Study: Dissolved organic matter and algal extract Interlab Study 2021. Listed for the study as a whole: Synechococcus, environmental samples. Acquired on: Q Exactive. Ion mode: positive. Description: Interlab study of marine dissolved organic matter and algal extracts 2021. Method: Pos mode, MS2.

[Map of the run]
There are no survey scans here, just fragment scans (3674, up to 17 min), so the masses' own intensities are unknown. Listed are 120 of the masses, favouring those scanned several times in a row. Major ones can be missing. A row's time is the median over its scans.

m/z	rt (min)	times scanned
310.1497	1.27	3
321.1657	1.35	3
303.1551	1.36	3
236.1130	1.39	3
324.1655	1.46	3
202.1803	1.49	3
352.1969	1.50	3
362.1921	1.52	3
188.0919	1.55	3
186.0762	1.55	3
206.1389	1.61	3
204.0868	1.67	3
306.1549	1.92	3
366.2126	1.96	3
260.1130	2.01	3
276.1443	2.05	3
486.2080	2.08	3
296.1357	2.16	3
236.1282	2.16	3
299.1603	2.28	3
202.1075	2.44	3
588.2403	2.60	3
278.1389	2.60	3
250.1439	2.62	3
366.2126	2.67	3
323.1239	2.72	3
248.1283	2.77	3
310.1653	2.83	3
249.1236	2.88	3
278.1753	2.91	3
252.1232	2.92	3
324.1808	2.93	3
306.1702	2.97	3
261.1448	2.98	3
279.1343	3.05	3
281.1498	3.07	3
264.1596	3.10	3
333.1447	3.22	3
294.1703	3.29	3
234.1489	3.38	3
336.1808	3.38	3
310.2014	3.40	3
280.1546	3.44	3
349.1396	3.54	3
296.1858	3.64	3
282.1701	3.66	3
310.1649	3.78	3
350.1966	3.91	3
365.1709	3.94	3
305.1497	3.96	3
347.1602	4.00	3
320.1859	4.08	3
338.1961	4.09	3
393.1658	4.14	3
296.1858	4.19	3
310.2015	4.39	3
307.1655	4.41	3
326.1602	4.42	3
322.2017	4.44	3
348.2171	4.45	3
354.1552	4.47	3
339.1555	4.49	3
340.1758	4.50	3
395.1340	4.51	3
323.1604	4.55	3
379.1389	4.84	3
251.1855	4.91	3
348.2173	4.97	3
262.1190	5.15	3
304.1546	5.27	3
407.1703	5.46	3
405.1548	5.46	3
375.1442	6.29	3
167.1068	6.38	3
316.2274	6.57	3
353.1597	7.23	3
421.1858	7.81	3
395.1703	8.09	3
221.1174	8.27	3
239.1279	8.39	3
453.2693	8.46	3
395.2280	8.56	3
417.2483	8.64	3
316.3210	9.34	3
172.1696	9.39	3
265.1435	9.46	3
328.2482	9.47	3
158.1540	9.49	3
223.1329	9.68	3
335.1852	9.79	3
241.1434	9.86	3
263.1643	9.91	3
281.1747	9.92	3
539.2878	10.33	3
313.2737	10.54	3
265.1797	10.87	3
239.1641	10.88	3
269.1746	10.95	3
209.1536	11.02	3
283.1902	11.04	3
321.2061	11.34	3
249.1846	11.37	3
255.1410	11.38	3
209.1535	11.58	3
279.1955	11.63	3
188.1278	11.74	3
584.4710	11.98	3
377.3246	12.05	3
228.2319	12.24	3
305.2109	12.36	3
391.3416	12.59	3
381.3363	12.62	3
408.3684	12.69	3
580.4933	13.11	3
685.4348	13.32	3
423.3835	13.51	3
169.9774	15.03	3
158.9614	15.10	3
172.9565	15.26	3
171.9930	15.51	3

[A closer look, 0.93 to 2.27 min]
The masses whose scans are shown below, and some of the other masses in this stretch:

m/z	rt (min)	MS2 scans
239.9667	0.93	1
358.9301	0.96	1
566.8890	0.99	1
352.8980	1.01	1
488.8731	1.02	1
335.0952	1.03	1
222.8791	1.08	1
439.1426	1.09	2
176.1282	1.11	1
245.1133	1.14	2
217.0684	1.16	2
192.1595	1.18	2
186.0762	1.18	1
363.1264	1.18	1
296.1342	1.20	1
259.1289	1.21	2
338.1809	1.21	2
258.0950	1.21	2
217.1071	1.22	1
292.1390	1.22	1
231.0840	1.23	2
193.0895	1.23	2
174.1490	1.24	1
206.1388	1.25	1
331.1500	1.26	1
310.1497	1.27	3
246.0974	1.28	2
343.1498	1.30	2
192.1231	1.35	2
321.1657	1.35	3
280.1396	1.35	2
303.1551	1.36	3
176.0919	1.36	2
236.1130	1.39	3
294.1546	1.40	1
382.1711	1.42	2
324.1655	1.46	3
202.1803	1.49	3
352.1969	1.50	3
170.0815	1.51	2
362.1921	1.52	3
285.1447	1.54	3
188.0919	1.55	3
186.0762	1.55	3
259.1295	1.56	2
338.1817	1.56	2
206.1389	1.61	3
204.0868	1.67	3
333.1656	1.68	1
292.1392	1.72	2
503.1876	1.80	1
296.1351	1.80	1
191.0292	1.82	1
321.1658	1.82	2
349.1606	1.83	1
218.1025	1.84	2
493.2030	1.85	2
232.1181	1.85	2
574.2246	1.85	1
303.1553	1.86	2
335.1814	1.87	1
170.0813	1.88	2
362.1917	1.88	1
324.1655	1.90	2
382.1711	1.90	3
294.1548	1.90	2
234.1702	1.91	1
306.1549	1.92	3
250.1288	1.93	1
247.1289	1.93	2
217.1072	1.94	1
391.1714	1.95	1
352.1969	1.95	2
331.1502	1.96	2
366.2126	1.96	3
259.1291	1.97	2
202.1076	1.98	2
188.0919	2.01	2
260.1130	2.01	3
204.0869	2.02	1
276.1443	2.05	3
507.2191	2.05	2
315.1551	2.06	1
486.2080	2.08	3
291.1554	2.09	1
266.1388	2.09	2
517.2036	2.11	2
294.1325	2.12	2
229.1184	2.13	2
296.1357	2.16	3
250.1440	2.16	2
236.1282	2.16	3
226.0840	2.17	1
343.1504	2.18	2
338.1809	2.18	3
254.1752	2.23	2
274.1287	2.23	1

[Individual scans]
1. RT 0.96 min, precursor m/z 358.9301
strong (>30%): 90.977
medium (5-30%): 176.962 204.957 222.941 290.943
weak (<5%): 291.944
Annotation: Reads as inorganic or metal-containing ion.

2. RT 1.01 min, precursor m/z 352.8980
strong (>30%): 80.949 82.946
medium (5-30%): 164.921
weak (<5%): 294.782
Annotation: Reads as inorganic or metal-containing ion.

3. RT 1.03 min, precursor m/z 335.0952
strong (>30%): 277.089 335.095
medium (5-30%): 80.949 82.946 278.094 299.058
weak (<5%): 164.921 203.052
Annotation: Ion C11H20NaO10+, likely [M+Na]+ of C11H20O10; structure open.

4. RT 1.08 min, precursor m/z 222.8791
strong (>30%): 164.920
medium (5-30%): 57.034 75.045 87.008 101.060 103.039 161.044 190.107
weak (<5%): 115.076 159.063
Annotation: Formula: undetermined. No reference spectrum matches.

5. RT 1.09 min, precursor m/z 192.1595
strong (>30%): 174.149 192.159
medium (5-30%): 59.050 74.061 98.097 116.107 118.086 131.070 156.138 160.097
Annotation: Formula C9H21NO3, ion [M+H]+. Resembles Triisopropanolamine (CC(O)CN(CC(C)O)CC(C)O) but not peak for peak; possibly an isomer.

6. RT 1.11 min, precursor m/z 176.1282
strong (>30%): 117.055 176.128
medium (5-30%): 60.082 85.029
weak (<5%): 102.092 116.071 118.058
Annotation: Level 3: related to the [M]+ ion of Carnitine, C[N+](C)(C)CC(O)CC(=O)O, with +CH2 (+14.0157 Da). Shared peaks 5, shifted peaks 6. That gives C8H18NO3+. The link is tentative.

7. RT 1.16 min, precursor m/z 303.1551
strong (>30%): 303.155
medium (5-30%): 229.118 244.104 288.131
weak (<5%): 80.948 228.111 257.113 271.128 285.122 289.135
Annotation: Ion C13H23N2O6+, likely [M+H]+ of C13H22N2O6; structure open. Likely class: Carboxylic acids and derivatives.

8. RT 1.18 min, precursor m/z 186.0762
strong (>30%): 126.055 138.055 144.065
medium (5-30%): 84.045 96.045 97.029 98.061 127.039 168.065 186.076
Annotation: Ion formula C8H12NO4+; adduct and structure open.

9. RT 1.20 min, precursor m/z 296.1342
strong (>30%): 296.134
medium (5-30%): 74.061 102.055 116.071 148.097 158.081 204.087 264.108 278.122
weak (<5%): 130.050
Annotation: Ion C11H22NO8+, likely [M+H]+ of C11H21NO8; structure open.

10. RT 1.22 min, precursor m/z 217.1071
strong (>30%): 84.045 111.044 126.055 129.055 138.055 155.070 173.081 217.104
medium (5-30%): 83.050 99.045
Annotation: Ion formula C10H17O5+; adduct and structure open.
Chance of each structure: Lactone G (AA-DEG), O=C1CCCCC(=O)OCCOCCO1 as [M+H]+: 0.06; bis(2-hydroxyethyl) hexanedioate, O=C(CCCCC(=O)OCCO)OCCO as [M+H-H2O]+: 0.05; something else: 0.89

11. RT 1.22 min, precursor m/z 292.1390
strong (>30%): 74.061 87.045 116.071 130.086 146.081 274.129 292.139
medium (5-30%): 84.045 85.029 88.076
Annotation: Ion formula C12H22NO7+; adduct and structure open.

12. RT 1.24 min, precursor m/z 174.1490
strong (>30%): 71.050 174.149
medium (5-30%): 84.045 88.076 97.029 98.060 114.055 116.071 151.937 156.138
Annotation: Appears at about the same time as scan 5, and together they fit one molecule, C9H21NO3, as [M+H]+ there and [M+H-H2O]+ here. That would make the ion C9H20NO2+.

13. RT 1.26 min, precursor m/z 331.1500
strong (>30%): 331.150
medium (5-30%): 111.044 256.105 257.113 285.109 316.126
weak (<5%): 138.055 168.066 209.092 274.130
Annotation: Ion C14H23N2O7+, likely [M+H]+ of C14H22N2O7; structure open.

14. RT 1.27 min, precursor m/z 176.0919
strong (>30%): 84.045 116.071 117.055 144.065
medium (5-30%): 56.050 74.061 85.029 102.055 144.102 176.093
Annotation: Ion C7H14NO4+, likely [M+H]+ of C7H13NO4; structure open. Likely class: Carboxylic acids and derivatives.

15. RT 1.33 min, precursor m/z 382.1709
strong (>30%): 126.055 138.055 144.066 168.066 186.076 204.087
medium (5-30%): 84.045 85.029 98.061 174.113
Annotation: Ion C15H28NO10+, likely [M+H]+ of C15H27NO10; structure open. Likely class: Organooxygen compounds.

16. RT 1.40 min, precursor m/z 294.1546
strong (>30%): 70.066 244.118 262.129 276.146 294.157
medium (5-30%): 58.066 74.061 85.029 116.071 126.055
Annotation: Ion C12H24NO7+, likely [M+H]+ of C12H23NO7; structure open.
Chance of each structure for C12H23NO7 [M+H]+: COC1OC(C)C(NC(=O)C(O)CCO)C(O)C1OC: 0.30; COC1OC(CO)C(O)C(O)C1CC1NCC(O)C1O: 0.07; COC1OC(C)C(NC(=O)C(O)CCO)C(OC)C1O: 0.04; something else: 0.59

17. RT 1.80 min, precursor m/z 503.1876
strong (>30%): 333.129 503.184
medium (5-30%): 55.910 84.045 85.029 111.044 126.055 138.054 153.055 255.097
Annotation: Small ions: 85.029 C4H5O2+, 84.045 C4H6NO+. Often a marker: 84.045 (glutamate or glutamine fragment); isomers are possible. Formula: undetermined. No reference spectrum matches.

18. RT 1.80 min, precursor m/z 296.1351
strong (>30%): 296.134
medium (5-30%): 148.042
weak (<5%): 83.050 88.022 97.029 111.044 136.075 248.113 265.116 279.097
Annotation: Small ions: 83.050 C5H7O+. Formula: undetermined. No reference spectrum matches.

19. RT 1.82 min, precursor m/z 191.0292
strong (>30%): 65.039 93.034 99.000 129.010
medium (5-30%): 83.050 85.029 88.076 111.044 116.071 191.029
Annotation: Formula: undetermined. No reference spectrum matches.

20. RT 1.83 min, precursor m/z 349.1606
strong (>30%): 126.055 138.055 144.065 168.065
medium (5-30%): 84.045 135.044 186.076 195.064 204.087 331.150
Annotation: Precursor loses H2O to 331.150. Ion C14H25N2O8+, likely [M+H]+ of C14H24N2O8; structure open.

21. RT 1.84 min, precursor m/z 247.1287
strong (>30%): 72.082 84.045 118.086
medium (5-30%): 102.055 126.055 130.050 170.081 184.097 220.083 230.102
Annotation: Precursor loses NH3 to 230.102, C5H7NO3 to 118.086. [M+H]+ of C10H18N2O5; best candidate, uncertain: gamma-glutamylvaline, CC(C)C(NC(=O)CCC(N)C(=O)O)C(=O)O. Likely class: Carboxylic acids and derivatives.
Chance of each structure for C10H18N2O5 [M+H]+: gamma-glutamylvaline, CC(C)C(NC(=O)CCC(N)C(=O)O)C(=O)O: 0.68; 2-amino-5-[[(1S)-1-carboxybutyl]amino]-5-oxopentanoic acid, CCCC(NC(=O)CCC(N)C(=O)O)C(=O)O: 0.04; something else: 0.28

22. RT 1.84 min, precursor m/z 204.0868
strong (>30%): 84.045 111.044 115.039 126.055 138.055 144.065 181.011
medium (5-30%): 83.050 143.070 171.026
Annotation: Precursor loses C2H4O2 to 144.065. Ion formula C8H14NO5+; adduct and structure open. Likely class: Organooxygen compounds.

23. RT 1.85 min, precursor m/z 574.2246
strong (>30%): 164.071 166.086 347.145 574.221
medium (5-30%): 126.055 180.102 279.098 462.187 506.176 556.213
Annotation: Small ions: 126.055 C6H8NO2+. Formula: undetermined. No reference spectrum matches.

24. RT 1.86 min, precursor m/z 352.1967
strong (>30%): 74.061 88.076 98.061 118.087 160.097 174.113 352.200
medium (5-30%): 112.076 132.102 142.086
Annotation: Small ions: 142.086 C7H12NO2+, 118.087 C5H12NO2+, 98.061 C5H8NO+, 88.076 C4H10NO+, 74.061 C3H8NO+. Ranked ion formulas (unconfirmed): C15H30NO8+ 0.89. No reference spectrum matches.

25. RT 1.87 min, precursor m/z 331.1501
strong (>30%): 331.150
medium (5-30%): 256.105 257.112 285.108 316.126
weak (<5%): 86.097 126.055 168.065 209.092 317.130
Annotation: Ion C14H23N2O7+, likely [M+H]+ of C14H22N2O7; structure open.

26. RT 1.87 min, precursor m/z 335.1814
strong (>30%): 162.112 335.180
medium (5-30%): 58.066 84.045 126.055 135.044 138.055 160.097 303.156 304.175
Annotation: Precursor loses CH4O to 303.156. Small ions: 126.055 C6H8NO2+, 84.045 C4H6NO+. Often a marker: 84.045 (glutamate or glutamine fragment); isomers are possible. Formula: undetermined. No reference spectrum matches.

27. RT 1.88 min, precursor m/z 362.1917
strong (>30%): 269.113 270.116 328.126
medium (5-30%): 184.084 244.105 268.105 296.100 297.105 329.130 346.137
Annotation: Likely calcium adduct ion: CaC15H34N2O3S+.

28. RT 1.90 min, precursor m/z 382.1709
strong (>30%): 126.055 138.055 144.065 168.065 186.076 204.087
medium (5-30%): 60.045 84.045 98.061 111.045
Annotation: Tentatively alpha-Fucp-(1->3)-GlcpNAcOMe, COC1OC(CO)C(O)C(OC2OC(C)C(O)C(O)C2O)C1NC(C)=O or a related isomer (C15H27NO10, [M+H]+). Likely class: Organooxygen compounds.

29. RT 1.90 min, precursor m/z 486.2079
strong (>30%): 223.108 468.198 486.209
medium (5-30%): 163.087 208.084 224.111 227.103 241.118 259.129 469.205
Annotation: Precursor loses H2O to 468.198. Best ion formula, uncertain: C21H32N3O10+.

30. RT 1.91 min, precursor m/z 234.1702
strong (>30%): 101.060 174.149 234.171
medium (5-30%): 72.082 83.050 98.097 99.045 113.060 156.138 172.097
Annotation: Precursor loses C2H4O2 to 174.149. Ion C11H24NO4+, likely [M+H]+ of C11H23NO4; structure open.

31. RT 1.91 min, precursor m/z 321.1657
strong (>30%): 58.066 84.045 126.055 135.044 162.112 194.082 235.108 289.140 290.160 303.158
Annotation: Precursor loses CH4O to 289.140. Ion C13H25N2O7+, likely [M+H]+ of C13H24N2O7; structure open.

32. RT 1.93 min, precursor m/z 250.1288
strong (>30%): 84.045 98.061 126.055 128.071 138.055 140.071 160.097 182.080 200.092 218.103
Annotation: Precursor loses CH4O to 218.103. Ion C10H20NO6+, likely [M+H]+ of C10H19NO6; structure open. Likely class: Organooxygen compounds.

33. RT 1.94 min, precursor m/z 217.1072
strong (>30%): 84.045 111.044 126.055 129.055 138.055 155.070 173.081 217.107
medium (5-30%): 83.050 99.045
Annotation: Best ion formula, uncertain: C10H17O5+.
Chance of each structure: Lactone G (AA-DEG), O=C1CCCCC(=O)OCCOCCO1 as [M+H]+: 0.34; bis(2-hydroxyethyl) hexanedioate, O=C(CCCCC(=O)OCCO)OCCO as [M+H-H2O]+: 0.03; something else: 0.63

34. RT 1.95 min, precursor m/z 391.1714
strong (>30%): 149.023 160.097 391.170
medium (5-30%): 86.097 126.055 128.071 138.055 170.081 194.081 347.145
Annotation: Small ions: 138.055 C7H8NO2+, 128.071 C6H10NO2+, 126.055 C6H8NO2+, 86.097 C5H12N+. Often a marker: 86.097 (leucine or isoleucine immonium); isomers are possible. Ranked ion formulas (unconfirmed): C16H27N2O9+ 0.68. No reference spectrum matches.

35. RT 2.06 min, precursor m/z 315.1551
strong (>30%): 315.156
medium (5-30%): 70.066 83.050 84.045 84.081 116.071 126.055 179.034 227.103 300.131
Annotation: Best ion formula, uncertain: C14H23N2O6+.

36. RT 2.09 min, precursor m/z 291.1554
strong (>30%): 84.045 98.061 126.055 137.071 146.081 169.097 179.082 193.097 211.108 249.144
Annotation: Small ions: 146.081 C6H12NO3+, 126.055 C6H8NO2+, 98.061 C5H8NO+, 84.045 C4H6NO+. Often a marker: 84.045 (glutamate or glutamine fragment); isomers are possible. Ranked ion formulas (unconfirmed): C12H23N2O6+ 0.58. Top candidate: [M+H]+ of C12H22N2O6. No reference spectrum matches.

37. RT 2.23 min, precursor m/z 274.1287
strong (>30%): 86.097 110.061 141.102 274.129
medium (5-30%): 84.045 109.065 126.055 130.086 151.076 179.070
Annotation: Ion C12H20NO6+, likely [M+H]+ of C12H19NO6; structure open.

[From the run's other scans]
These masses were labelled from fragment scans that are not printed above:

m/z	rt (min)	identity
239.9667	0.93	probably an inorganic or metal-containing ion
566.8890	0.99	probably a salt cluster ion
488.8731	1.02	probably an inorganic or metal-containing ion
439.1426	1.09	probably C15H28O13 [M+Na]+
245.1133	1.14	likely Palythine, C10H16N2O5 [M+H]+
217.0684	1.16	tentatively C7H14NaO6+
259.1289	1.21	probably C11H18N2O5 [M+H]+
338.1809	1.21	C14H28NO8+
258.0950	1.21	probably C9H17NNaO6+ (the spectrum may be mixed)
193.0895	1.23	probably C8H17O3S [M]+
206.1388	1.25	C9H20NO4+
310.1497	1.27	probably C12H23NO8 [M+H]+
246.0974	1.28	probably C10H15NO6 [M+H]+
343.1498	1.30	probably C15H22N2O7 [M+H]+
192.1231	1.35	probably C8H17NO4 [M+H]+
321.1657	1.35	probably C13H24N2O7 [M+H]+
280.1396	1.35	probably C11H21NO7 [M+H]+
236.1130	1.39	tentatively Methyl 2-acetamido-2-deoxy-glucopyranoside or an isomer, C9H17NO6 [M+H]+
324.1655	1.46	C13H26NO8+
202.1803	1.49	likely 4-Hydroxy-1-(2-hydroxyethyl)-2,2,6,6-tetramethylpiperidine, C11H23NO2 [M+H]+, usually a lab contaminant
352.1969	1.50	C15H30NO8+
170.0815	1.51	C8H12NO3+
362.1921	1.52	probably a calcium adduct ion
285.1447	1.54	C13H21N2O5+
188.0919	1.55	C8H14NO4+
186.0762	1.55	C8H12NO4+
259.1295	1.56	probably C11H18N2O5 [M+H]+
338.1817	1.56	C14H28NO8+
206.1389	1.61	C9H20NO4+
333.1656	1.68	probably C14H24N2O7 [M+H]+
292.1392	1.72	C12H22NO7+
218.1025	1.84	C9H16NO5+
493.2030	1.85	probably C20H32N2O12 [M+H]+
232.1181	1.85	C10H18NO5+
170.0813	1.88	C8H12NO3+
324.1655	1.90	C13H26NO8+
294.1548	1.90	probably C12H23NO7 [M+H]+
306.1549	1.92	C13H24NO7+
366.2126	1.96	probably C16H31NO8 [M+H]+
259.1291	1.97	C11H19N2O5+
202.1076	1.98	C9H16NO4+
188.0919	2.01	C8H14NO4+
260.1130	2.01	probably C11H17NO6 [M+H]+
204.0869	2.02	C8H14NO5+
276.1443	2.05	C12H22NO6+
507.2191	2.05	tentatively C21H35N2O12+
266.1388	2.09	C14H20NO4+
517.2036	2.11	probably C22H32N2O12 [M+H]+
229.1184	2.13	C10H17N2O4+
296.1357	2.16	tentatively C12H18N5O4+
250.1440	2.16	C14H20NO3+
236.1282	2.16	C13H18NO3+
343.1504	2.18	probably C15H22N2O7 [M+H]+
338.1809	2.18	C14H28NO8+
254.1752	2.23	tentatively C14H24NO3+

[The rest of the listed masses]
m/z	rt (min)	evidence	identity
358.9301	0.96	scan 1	probably an inorganic or metal-containing ion
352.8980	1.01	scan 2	probably an inorganic or metal-containing ion
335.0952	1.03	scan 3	probably C11H20O10 [M+Na]+
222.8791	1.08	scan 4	unassigned
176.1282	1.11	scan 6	C8H18NO3+
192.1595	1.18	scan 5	tentatively Triisopropanolamine or an isomer, C9H21NO3 [M+H]+, usually a lab contaminant
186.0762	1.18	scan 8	C8H12NO4+
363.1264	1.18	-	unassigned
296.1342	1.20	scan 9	probably C11H21NO8 [M+H]+
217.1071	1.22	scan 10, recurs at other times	C10H17O5+ (perhaps background, or a peak's tail)
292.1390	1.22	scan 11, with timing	probably [M+H-H2O]+ of the molecule that gives 310.1497 (C12H23NO8)
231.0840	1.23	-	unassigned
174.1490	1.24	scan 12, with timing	probably [M+H-H2O]+ of the molecule that gives 192.1595 (tentatively Triisopropanolamine or an isomer), usually a lab contaminant
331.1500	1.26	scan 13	probably C14H22N2O7 [M+H]+
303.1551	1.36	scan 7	probably C13H22N2O6 [M+H]+
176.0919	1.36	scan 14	probably C7H13NO4 [M+H]+
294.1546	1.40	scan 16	probably C12H23NO7 [M+H]+
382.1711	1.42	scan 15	probably C15H27NO10 [M+H]+
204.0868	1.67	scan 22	C8H14NO5+
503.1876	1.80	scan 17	unassigned
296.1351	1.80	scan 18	unassigned
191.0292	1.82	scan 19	unassigned
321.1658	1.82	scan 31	probably C13H24N2O7 [M+H]+
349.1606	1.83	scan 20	probably C14H24N2O8 [M+H]+
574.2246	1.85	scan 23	unassigned
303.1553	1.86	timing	probably [M+H-H2O]+ of the molecule that gives 321.1658 (C13H24N2O7)
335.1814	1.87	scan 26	unassigned
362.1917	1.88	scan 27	probably a calcium adduct ion
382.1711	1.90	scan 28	tentatively alpha-Fucp-(1->3)-GlcpNAcOMe or an isomer, C15H27NO10 [M+H]+
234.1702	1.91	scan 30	probably C11H23NO4 [M+H]+
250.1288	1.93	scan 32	probably C10H19NO6 [M+H]+
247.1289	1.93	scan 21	tentatively gamma-glutamylvaline, C10H18N2O5 [M+H]+
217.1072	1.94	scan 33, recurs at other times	tentatively C10H17O5+ (perhaps background, or a peak's tail)
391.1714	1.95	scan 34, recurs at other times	unassigned (perhaps background, or a peak's tail)
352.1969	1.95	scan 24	unassigned
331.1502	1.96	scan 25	probably C14H22N2O7 [M+H]+
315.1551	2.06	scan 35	tentatively C14H23N2O6+
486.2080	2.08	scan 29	tentatively C21H32N3O10+
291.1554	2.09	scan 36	unassigned
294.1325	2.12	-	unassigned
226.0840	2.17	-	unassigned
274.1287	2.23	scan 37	probably C12H19NO6 [M+H]+

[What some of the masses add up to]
- At 1.18 min, 2 masses probably come from one molecule, tentatively Triisopropanolamine or an isomer (C9H21NO3), usually a lab contaminant: 192.1595 [M+H]+ and 174.1490 [M+H-H2O]+.
- At 1.27 min, 2 masses probably come from one molecule, C12H23NO8: 310.1497 [M+H]+ and 292.1390 [M+H-H2O]+.
- At 1.82 min, 2 masses probably come from one molecule, C13H24N2O7: 321.1658 [M+H]+ and 303.1553 [M+H-H2O]+.